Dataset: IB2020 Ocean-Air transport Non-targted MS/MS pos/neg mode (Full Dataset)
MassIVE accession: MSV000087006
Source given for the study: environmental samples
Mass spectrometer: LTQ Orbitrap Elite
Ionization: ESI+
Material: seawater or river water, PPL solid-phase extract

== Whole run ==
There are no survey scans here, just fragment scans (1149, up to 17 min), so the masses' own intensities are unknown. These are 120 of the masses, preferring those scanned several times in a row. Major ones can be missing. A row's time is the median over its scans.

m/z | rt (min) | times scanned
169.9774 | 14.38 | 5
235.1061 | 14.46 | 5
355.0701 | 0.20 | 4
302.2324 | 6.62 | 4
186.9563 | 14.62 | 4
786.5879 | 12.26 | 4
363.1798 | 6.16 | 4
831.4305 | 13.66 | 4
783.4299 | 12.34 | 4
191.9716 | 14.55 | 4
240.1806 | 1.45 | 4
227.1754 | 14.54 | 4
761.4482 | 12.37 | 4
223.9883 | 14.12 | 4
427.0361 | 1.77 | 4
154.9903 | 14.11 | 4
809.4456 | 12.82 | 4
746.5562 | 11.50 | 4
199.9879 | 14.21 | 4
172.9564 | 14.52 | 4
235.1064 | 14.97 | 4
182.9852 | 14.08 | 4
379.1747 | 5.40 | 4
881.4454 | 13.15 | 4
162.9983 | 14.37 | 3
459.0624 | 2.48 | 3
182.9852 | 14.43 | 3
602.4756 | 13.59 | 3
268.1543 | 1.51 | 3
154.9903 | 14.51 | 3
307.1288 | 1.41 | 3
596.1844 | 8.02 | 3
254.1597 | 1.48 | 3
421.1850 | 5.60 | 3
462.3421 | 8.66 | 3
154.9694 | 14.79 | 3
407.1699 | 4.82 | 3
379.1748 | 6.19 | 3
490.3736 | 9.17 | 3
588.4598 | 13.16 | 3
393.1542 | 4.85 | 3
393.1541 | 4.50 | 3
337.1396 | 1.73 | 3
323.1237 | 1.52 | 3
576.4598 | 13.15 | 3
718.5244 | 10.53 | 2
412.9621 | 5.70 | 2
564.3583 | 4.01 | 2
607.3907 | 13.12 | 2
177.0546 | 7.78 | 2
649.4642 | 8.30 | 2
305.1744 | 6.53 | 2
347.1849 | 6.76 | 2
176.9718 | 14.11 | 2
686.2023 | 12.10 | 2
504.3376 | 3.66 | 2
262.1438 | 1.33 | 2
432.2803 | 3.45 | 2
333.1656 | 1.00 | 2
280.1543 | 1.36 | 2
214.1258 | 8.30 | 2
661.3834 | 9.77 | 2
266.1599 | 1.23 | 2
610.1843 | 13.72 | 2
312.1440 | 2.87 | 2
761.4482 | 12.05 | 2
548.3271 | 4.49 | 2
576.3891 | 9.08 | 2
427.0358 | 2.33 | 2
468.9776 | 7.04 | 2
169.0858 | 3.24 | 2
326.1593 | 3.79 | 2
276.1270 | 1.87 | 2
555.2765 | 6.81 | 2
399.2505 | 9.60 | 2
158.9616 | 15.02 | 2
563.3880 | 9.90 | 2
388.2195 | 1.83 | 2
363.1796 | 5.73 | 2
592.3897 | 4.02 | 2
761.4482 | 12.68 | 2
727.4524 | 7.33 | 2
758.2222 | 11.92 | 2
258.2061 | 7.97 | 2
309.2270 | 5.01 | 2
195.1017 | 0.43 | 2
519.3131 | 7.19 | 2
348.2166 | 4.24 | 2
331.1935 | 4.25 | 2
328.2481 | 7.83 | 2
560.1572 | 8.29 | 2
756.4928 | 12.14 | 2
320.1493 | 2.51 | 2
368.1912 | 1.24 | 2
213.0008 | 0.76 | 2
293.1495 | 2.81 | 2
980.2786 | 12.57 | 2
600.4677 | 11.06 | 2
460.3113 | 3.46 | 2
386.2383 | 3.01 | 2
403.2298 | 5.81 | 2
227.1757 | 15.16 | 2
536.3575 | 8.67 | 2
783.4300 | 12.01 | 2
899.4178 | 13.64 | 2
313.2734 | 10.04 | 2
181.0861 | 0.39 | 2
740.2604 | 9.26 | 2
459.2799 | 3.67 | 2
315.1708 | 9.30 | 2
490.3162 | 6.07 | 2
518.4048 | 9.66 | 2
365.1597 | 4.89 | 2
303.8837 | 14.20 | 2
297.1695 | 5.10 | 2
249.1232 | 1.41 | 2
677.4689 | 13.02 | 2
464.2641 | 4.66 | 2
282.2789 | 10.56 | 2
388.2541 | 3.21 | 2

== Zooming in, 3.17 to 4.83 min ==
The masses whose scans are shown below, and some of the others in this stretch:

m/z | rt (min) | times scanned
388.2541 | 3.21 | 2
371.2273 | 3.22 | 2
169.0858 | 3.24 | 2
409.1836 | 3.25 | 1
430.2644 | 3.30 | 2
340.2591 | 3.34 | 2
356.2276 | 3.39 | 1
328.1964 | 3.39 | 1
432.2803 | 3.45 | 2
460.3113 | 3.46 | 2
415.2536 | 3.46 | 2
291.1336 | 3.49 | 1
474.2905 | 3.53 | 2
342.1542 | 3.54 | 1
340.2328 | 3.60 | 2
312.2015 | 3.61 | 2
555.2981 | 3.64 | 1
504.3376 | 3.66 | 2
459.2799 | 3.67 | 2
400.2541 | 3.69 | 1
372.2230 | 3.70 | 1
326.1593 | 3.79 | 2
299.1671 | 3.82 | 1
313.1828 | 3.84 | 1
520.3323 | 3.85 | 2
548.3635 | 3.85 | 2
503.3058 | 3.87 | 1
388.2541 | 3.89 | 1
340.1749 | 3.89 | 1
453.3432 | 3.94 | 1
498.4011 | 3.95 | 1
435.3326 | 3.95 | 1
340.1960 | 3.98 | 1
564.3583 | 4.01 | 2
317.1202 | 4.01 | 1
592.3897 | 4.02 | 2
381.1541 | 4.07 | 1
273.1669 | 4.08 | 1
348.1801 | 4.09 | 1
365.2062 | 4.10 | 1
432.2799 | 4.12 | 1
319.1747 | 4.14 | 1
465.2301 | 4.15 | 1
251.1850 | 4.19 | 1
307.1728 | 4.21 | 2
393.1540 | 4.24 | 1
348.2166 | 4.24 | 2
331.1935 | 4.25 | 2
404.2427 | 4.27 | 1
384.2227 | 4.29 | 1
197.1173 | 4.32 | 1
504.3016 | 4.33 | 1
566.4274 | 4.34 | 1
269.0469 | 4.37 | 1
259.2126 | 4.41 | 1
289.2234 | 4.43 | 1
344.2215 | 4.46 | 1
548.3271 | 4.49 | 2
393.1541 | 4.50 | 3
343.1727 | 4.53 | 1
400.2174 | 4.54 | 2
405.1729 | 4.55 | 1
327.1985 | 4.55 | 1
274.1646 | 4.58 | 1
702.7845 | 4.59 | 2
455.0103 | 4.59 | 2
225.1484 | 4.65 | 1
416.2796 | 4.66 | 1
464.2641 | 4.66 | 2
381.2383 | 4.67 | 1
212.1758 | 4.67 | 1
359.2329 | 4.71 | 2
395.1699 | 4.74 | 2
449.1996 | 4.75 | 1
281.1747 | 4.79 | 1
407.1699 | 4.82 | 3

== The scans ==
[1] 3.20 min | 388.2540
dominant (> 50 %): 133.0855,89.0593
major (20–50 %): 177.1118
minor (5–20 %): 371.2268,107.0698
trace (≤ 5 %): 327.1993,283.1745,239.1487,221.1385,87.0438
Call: Fragments: 133.0855 C6H13O3+, 89.0593 C4H9O2+. C16H34O9, seen as [M+NH4]+; assigned to Octaethylene glycol, OCCOCCOCCOCCOCCOCCOCCOCCO. Class: Organooxygen compounds.
Chance of each structure for C16H34O9 [M+NH4]+:
  Octaethylene glycol, OCCOCCOCCOCCOCCOCCOCCOCCO: 0.90
  none of these: 0.10

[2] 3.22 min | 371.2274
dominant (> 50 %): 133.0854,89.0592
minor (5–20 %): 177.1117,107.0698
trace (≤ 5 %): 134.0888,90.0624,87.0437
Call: Elutes with scan 1, and together they fit one molecule, C16H34O9, as [M+NH4]+ there and [M+H]+ here. So this ion is probably C16H35O9+.

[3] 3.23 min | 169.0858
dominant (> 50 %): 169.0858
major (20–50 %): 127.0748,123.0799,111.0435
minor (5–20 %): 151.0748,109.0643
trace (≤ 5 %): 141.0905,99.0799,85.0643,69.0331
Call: Assigned ions: 127.0748 C7H11O2+, 123.0799 C8H11O+, 111.0435 C6H7O2+, 109.0643 C7H9O+. Likely formula C9H12O3 ([M+H]+, ion C9H13O3+).
Chance of each structure for C9H12O3 [M+H]+:
  3-methyl-2-(3-oxobutyl)-2H-furan-5-one, CC(=O)CCC1OC(=O)C=C1C: 0.13
  3,5-dimethyl-5-(2-oxopropyl)furan-2-one, CC(=O)CC1(C)C=C(C)C(=O)O1: 0.04
  8-oxaspiro[4.5]decane-7,9-dione, O=C1CC2(CCCC2)CC(=O)O1: 0.03
  none of these: 0.80

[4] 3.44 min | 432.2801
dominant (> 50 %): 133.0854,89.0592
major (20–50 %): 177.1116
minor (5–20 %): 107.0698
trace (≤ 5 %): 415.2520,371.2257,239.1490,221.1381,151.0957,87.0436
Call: Assigned ions: 133.0854 C6H13O3+, 89.0592 C4H9O2+. [M+NH4]+ of C18H38O10, probably Nonaethylene glycol, OCCOCCOCCOCCOCCOCCOCCOCCOCCO. Class: Organooxygen compounds.
Chance of each structure for C18H38O10 [M+NH4]+:
  Nonaethylene glycol, OCCOCCOCCOCCOCCOCCOCCOCCOCCO: 0.88
  none of these: 0.12

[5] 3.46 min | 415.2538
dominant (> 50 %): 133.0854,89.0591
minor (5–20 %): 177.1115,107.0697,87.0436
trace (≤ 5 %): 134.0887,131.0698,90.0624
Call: Comes out with scan 4, and together they fit one molecule, C18H38O10, as [M+NH4]+ there and [M+H]+ here. Fragment formulas: 177.1115 C8H17O4+, 133.0854 C6H13O3+, 107.0697 C4H11O3+, 89.0591 C4H9O2+. C18H38O10, [M+H]+: Nonaethylene glycol or an isomer (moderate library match). OCCOCCOCCOCCOCCOCCOCCOCCOCCO

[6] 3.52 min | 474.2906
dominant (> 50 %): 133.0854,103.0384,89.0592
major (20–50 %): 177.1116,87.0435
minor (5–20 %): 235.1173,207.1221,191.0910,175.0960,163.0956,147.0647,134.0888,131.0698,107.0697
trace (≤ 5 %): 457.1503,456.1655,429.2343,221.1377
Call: Likely formula C20H40O11 ([M+NH4]+, ion C20H44NO11+).
Chance of each structure for C20H40O11 [M+NH4]+:
  CCOC(=O)COCCOCCOCCOCCOCCOCCOCCOCCO (in silico): 0.19
  none of these: 0.81

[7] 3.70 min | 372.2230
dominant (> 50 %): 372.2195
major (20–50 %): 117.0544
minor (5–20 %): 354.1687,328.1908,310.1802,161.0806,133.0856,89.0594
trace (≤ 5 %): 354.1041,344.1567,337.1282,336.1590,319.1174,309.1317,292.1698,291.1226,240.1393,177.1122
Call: Assigned product ions: 133.0856 C6H13O3+, 117.0544 C5H9O3+. Likely formula C15H30O9 ([M+NH4]+, ion C15H34NO9+). Class: Carboxylic acids and derivatives.
Chance of each structure for C15H30O9 [M+NH4]+:
  COC(=O)COCCOCCOCCOCCOCCOCCO: 0.23
  O=C(O)CCOCCOCCOCCOCCOCCOCCO: 0.16
  none of these: 0.61

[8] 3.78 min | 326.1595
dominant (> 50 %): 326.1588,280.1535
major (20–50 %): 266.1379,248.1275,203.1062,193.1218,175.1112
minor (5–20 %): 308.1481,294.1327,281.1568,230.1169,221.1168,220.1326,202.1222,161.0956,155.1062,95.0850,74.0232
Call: Fragments: 280.1535 C15H22NO4+, 203.1062 C13H15O2+. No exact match. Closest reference: 3-Pyrrolidineacetic acid, 2-carboxy-4-[(1Z,3E,5R)-5-carboxy-1-methyl-1,3-hexadien-1-yl]-, (2S,3S,4S)-, CC(=CC=CC(C)C(=O)O)C1CNC(C(=O)O)C1CC(=O)O ([M+H]+ 312.1442), shifted by +14.0157 (+CH2). So [M+H]+ of C16H23NO6. The scaffold is a hypothesis.

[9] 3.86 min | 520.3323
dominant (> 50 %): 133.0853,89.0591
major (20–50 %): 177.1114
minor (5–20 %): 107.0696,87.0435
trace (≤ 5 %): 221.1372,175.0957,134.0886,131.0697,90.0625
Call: Assigned product ions: 177.1114 C8H17O4+, 133.0853 C6H13O3+, 89.0591 C4H9O2+. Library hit: undecaethylene glycol; C22H46O12; [M+NH4]+; OCCOCCOCCOCCOCCOCCOCCOCCOCCOCCOCCO. (Organooxygen compounds)

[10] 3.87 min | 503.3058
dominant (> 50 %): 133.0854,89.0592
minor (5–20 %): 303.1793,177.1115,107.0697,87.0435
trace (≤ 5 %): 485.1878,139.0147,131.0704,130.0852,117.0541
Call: Appears at about the same time as scan 9, and together they fit one molecule, C22H46O12, as [M+NH4]+ there and [M+H]+ here. Assigned product ions: 177.1115 C8H17O4+, 133.0854 C6H13O3+, 131.0704 C6H11O3+, 107.0697 C4H11O3+, 89.0592 C4H9O2+, 87.0435 C4H7O2+. undecaethylene glycol, C22H46O12, [M+H]+, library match (level 2). SMILES OCCOCCOCCOCCOCCOCCOCCOCCOCCOCCOCCO. Compound class: Organic oxygen compounds > Organooxygen compounds.

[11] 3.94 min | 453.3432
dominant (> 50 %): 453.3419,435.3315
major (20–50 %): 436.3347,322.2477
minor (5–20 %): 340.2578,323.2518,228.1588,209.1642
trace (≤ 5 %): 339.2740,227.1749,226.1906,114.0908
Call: Losses from the precursor: H2O to 435.3315. Assigned ions: 435.3315 C24H43N4O3+, 322.2477 C18H32N3O2+. Tentatively O=C1CCCCCNC(=O)CCCCCNC(=O)CCCCCNC(=O)CCCCCN1 (C24H44N4O4, [M+H]+).
Chance of each structure for C24H44N4O4 [M+H]+:
  O=C1CCCCCNC(=O)CCCCCNC(=O)CCCCCNC(=O)CCCCCN1: 0.65
  none of these: 0.35

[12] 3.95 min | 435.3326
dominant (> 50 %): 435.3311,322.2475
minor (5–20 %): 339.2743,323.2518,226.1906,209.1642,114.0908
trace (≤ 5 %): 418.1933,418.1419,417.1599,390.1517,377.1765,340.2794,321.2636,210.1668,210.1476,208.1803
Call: Appears at about the same time as scan 11, and the two masses fit one molecule, C24H44N4O4, as [M+H]+ there and [M+H-H2O]+ here. That would make the ion C24H43N4O3+.

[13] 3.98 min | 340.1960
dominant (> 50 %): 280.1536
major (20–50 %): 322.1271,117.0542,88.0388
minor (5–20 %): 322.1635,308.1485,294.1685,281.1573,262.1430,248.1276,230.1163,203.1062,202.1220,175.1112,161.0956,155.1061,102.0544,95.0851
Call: Best ion formula, uncertain: C14H30NO8+. A better scan would help confirm this.

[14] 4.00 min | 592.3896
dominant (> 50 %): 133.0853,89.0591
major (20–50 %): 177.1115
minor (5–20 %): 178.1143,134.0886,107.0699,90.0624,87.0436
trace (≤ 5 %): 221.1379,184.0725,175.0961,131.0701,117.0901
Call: Fragments: 133.0853 C6H13O3+, 89.0591 C4H9O2+. Likely formula C26H54O13 ([M+NH4]+, ion C26H58NO13+). Class: Organooxygen compounds.
Chance of each structure for C26H54O13 [M+NH4]+:
  CCOCCOCCOCCOCCOCCOCCOCCOCCOCCOCCOCCOCCO: 0.43
  OCCOCCOCCOCCOCCOCCCCOCCOCCOCCOCCOCCOCCO: 0.05
  none of these: 0.52

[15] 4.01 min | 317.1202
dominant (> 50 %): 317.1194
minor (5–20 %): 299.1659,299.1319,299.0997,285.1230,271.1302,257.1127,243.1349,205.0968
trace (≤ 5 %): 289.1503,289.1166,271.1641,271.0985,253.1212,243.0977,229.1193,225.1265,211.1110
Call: Likely calcium adduct ion: CaC12H25N2O3S+.

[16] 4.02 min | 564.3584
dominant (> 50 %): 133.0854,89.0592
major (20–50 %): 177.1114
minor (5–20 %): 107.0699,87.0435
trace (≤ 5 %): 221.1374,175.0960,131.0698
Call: Fragments: 221.1374 C10H21O5+, 177.1114 C8H17O4+, 133.0854 C6H13O3+, 131.0698 C6H11O3+, 89.0592 C4H9O2+, 87.0435 C4H7O2+. [M+NH4]+ of C24H50O13. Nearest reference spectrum dodecaethylene glycol, OCCOCCOCCOCCOCCOCCOCCOCCOCCOCCOCCOCCO; the fit is partial, so an isomer is as likely.

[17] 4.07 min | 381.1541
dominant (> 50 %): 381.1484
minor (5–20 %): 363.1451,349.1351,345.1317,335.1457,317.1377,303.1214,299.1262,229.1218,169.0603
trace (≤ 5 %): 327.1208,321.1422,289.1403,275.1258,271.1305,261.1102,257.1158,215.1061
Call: Losses from the precursor: 2 H2O to 345.1317, 3 H2O to 327.1208, CH2O2 + H2O to 317.1377. Fragments with one fitting formula: 169.0603 C7H9N2O3+. Formula: undetermined. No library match.

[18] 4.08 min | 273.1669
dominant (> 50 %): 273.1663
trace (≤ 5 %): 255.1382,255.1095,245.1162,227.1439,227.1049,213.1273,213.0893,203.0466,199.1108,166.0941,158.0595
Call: Composition C12H26NaO5+; not identified further. Another ion of the same compound would help confirm this.

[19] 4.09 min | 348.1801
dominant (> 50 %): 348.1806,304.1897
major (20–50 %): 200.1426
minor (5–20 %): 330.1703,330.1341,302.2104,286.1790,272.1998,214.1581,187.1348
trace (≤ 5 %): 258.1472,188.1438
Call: Assigned ions: 304.1897 C18H26NO3+, 286.1790 C18H24NO2+, 200.1426 C14H18N+. Best ion formula, uncertain: C19H26NO5+.

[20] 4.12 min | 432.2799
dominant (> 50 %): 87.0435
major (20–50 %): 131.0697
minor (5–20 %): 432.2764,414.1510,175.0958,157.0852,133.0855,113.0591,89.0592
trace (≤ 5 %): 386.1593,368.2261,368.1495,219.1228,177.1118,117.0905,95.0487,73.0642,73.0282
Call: Fragments: 175.0958 C8H15O4+, 133.0855 C6H13O3+, 131.0697 C6H11O3+, 113.0591 C6H9O2+, 89.0592 C4H9O2+, 87.0435 C4H7O2+. Tentatively Nonaethylene glycol, OCCOCCOCCOCCOCCOCCOCCOCCOCCO (C18H38O10, [M+NH4]+). Class: Organooxygen compounds.
Chance of each structure for C18H38O10 [M+NH4]+:
  Nonaethylene glycol, OCCOCCOCCOCCOCCOCCOCCOCCOCCO: 0.64
  none of these: 0.36

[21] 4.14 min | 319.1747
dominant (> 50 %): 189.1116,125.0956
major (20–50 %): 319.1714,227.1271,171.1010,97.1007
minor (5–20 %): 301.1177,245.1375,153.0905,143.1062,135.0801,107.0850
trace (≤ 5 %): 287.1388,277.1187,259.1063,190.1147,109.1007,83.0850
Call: Peaks explained: 189.1116 C9H17O4+, 125.0956 C8H13O+. Likely formula C15H26O7 ([M+H]+, ion C15H27O7+).

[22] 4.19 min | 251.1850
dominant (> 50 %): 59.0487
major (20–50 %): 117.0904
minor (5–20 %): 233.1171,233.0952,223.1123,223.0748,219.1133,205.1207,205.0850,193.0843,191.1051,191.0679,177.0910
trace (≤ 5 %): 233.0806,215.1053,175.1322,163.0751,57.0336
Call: Assigned ions: 117.0904 C6H13O2+, 59.0487 C3H7O+. Tentatively Tetrapropylene glycol, CC(O)COC(C)COC(C)COC(C)CO or a related isomer (C12H26O5, [M+H]+). Class: Organooxygen compounds.
Chance of each structure for C12H26O5 [M+H]+:
  Tetrapropylene glycol, CC(O)COC(C)COC(C)COC(C)CO: 0.26
  CC(O)COCC(C)OC(C)COCC(C)O: 0.11
  none of these: 0.63

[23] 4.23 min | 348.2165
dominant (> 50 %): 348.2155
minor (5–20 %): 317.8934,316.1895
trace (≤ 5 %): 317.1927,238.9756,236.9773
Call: Losses from the precursor: CH4O to 316.1895. Best ion formula, uncertain: C20H30NO4+.

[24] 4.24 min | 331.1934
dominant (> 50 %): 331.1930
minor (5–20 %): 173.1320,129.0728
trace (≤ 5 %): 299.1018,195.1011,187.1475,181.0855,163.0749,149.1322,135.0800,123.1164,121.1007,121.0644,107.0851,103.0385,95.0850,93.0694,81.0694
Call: Candidate ion formulas, none certain: C17H31O4S+ 0.58. The first would be C17H30O4S as [M+H]+. If C17H31O4S+: fragment formulas: 173.1320 C13H17+, 129.0728 C7H13S+, 123.1164 C9H15+. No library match.

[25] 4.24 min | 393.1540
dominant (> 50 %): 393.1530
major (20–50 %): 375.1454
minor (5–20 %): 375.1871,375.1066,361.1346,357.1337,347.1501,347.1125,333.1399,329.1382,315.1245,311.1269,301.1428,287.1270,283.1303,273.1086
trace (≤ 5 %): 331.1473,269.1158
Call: Assigned product ions: 311.1269 C19H19O4+, 301.1428 C18H21O4+, 287.1270 C17H19O4+, 269.1158 C17H17O3+. Likely formula C20H24O8 ([M+H]+, ion C20H25O8+).

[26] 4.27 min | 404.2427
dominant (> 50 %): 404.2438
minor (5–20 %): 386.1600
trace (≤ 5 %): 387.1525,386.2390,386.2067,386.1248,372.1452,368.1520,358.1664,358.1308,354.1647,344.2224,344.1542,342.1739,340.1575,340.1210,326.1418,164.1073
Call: Likely calcium adduct ion: CaC17H38N3O5+.

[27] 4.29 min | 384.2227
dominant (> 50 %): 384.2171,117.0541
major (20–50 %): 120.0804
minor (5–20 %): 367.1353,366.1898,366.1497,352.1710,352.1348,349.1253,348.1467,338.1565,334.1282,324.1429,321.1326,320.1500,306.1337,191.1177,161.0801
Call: Fragments with one fitting formula: 161.0801 C7H13O4+, 120.0804 C8H10N+, 117.0541 C5H9O3+. Formula: undetermined. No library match.

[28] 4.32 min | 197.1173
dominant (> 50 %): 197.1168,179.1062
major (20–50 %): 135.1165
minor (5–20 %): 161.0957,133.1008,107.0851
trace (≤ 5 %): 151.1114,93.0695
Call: Losses: H2O (water) to 179.1062, H4O2 (two waters) to 161.0957. C11H16O3, seen as [M+H]+. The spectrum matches Loliolide, CC1(C)CC(O)CC2(C)OC(=O)C=C12 (MSI level 2). (Benzofurans)

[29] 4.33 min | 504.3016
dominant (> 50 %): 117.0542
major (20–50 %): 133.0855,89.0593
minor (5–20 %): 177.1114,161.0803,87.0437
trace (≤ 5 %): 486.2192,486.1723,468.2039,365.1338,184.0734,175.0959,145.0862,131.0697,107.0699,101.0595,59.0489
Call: Assigned product ions: 177.1114 C8H17O4+, 161.0803 C7H13O4+, 133.0855 C6H13O3+, 117.0542 C5H9O3+, 89.0593 C4H9O2+, 87.0437 C4H7O2+. [M+NH4]+ of C21H42O12, probably COC(=O)COCCOCCOCCOCCOCCOCCOCCOCCOCCO. Class: Carboxylic acids and derivatives.
Chance of each structure for C21H42O12 [M+NH4]+:
  COC(=O)COCCOCCOCCOCCOCCOCCOCCOCCOCCO: 0.78
  none of these: 0.22

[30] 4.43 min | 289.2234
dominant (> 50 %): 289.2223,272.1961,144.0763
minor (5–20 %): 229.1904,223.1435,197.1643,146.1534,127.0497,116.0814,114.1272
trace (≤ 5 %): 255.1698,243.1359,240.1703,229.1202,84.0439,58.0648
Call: Assigned ions: 272.1961 C13H26N3O3+, 146.1534 C8H20NO+, 144.0763 C5H10N3O2+, 127.0497 C5H7N2O2+, 116.0814 C4H10N3O+, 114.1272 C7H16N+. C13H29N4O3+ fits the precursor's mass; [M+H]+ of C13H28N4O3. Structure not assigned.

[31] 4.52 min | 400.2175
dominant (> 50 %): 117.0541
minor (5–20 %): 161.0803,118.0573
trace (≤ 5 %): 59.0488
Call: Peaks explained: 161.0803 C7H13O4+, 117.0541 C5H9O3+. Likely formula C16H30O10 ([M+NH4]+, ion C16H34NO10+). Class: Carboxylic acids and derivatives.
Chance of each structure for C16H30O10 [M+NH4]+:
  COC(=O)COCCOCCOCCOCCOCCOCC(=O)OC: 0.47
  O=C(O)CCOCCOCCOCCOCCOCCOCCC(=O)O: 0.04
  none of these: 0.49

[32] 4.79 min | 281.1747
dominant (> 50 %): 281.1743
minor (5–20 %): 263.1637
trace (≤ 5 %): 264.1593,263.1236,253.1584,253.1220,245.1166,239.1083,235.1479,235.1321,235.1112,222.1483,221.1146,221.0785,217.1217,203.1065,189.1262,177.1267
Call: Losses from the precursor: H2O to 263.1637, C2H6O to 235.1321. Peaks explained: 263.1637 C16H23O3+, 235.1321 C14H19O3+. Likely formula C16H24O4 ([M+H]+, ion C16H25O4+).

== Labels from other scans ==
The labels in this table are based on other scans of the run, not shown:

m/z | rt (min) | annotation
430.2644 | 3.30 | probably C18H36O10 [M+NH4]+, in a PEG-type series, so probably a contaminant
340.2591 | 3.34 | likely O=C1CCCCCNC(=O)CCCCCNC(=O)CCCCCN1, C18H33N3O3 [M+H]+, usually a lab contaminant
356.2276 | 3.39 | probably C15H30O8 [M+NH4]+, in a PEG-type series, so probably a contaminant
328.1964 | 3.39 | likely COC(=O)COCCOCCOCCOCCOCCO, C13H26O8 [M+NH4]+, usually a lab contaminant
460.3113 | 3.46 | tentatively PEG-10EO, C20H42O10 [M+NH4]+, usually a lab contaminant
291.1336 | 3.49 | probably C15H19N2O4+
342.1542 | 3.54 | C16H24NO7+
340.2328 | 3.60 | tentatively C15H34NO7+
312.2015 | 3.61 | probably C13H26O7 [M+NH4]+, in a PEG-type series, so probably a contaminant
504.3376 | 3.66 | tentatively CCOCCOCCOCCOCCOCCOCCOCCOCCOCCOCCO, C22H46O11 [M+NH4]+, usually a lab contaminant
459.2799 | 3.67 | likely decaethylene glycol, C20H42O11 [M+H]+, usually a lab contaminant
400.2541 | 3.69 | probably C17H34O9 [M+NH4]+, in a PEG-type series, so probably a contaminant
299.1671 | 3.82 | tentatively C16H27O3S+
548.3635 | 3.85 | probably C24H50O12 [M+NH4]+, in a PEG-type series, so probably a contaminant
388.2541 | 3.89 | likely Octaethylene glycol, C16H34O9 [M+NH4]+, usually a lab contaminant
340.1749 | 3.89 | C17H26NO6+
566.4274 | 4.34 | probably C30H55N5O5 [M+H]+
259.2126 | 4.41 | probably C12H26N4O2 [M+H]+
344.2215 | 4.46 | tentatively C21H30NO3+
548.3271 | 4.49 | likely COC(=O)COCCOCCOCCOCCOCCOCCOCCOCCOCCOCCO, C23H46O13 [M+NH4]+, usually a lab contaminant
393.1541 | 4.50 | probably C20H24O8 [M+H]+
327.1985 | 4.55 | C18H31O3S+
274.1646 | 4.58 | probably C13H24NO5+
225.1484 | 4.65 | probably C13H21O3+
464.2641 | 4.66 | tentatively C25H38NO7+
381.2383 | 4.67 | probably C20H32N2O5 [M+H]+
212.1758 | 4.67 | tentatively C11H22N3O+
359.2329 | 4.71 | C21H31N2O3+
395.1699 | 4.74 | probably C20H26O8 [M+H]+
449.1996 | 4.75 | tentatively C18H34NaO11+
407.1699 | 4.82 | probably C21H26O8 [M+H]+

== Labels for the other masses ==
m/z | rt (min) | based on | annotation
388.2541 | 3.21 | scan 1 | Octaethylene glycol, C16H34O9 [M+NH4]+, usually a lab contaminant
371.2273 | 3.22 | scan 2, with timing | probably [M+H]+ of the molecule that gives 388.2541 (Octaethylene glycol), usually a lab contaminant
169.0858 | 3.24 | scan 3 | probably C9H12O3 [M+H]+
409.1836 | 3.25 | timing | probably [M+K]+ of the molecule that gives 388.2541 (Octaethylene glycol), usually a lab contaminant
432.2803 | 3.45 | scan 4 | likely Nonaethylene glycol, C18H38O10 [M+NH4]+, usually a lab contaminant
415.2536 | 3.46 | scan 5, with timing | probably [M+H]+ of the molecule that gives 432.2803 (likely Nonaethylene glycol), usually a lab contaminant
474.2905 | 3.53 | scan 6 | probably C20H40O11 [M+NH4]+, in a PEG-type series, so probably a contaminant
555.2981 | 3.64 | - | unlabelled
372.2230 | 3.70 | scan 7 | probably C15H30O9 [M+NH4]+
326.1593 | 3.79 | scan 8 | probably C16H23NO6 [M+H]+
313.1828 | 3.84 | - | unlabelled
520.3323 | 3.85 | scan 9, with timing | probably [M+NH4]+ of the molecule that gives 503.3058 (putatively undecaethylene glycol), usually a lab contaminant
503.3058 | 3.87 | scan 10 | putatively undecaethylene glycol, C22H46O12 [M+H]+, usually a lab contaminant
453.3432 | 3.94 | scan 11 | tentatively O=C1CCCCCNC(=O)CCCCCNC(=O)CCCCCNC(=O)CCCCCN1, C24H44N4O4 [M+H]+, usually a lab contaminant
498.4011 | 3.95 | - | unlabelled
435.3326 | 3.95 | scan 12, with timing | probably [M+H-H2O]+ of the molecule that gives 453.3432 (tentatively O=C1CCCCCNC(=O)CCCCCNC(=O)CCCCCNC(=O)CCCCCN1), usually a lab contaminant
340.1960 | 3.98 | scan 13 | tentatively C14H30NO8+
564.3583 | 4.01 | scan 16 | tentatively dodecaethylene glycol or an isomer, C24H50O13 [M+NH4]+, usually a lab contaminant
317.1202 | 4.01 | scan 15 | probably a calcium adduct ion
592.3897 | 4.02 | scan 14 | probably C26H54O13 [M+NH4]+, in a PEG-type series, so probably a contaminant
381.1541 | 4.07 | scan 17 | unlabelled
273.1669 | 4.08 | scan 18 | probably C12H26NaO5+
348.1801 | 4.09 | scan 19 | tentatively C19H26NO5+
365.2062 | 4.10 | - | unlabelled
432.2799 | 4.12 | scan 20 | tentatively Nonaethylene glycol, C18H38O10 [M+NH4]+, usually a lab contaminant
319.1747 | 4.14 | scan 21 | probably C15H26O7 [M+H]+
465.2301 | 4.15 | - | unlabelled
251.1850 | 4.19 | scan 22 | tentatively Tetrapropylene glycol or an isomer, C12H26O5 [M+H]+, usually a lab contaminant
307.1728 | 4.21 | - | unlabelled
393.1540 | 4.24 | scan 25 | probably C20H24O8 [M+H]+
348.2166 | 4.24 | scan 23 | tentatively C20H30NO4+
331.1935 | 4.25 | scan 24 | unlabelled
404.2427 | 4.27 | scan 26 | probably a calcium adduct ion
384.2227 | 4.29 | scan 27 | unlabelled
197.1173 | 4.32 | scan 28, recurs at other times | putatively Loliolide, C11H16O3 [M+H]+ (perhaps background, or a peak's tail)
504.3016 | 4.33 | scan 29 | likely COC(=O)COCCOCCOCCOCCOCCOCCOCCOCCOCCO, C21H42O12 [M+NH4]+, usually a lab contaminant
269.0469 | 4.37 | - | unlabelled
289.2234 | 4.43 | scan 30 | probably C13H28N4O3 [M+H]+
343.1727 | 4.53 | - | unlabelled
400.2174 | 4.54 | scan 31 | probably C16H30O10 [M+NH4]+
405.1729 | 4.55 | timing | probably [M+Na]+ of the molecule that gives 400.2174 (C16H30O10)
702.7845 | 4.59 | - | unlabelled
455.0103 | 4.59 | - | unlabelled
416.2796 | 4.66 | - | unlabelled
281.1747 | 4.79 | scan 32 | probably C16H24O4 [M+H]+

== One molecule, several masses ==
- At 3.21 min, 3 masses probably come from one molecule, Octaethylene glycol (C16H34O9), usually a lab contaminant: 388.2541 [M+NH4]+, 371.2273 [M+H]+ and 409.1836 [M+K]+.
- At 3.45 min, 2 masses probably come from one molecule, likely Nonaethylene glycol (C18H38O10), usually a lab contaminant: 432.2803 [M+NH4]+ and 415.2536 [M+H]+.
- At 3.87 min, 2 masses probably come from one molecule, putatively undecaethylene glycol (C22H46O12), usually a lab contaminant: 503.3058 [M+H]+ and 520.3323 [M+NH4]+.
- At 3.94 min, 2 masses probably come from one molecule, tentatively O=C1CCCCCNC(=O)CCCCCNC(=O)CCCCCNC(=O)CCCCCN1 (C24H44N4O4), usually a lab contaminant: 453.3432 [M+H]+ and 435.3326 [M+H-H2O]+.
- At 4.54 min, 2 masses probably come from one molecule, C16H30O10: 400.2174 [M+NH4]+ and 405.1729 [M+Na]+.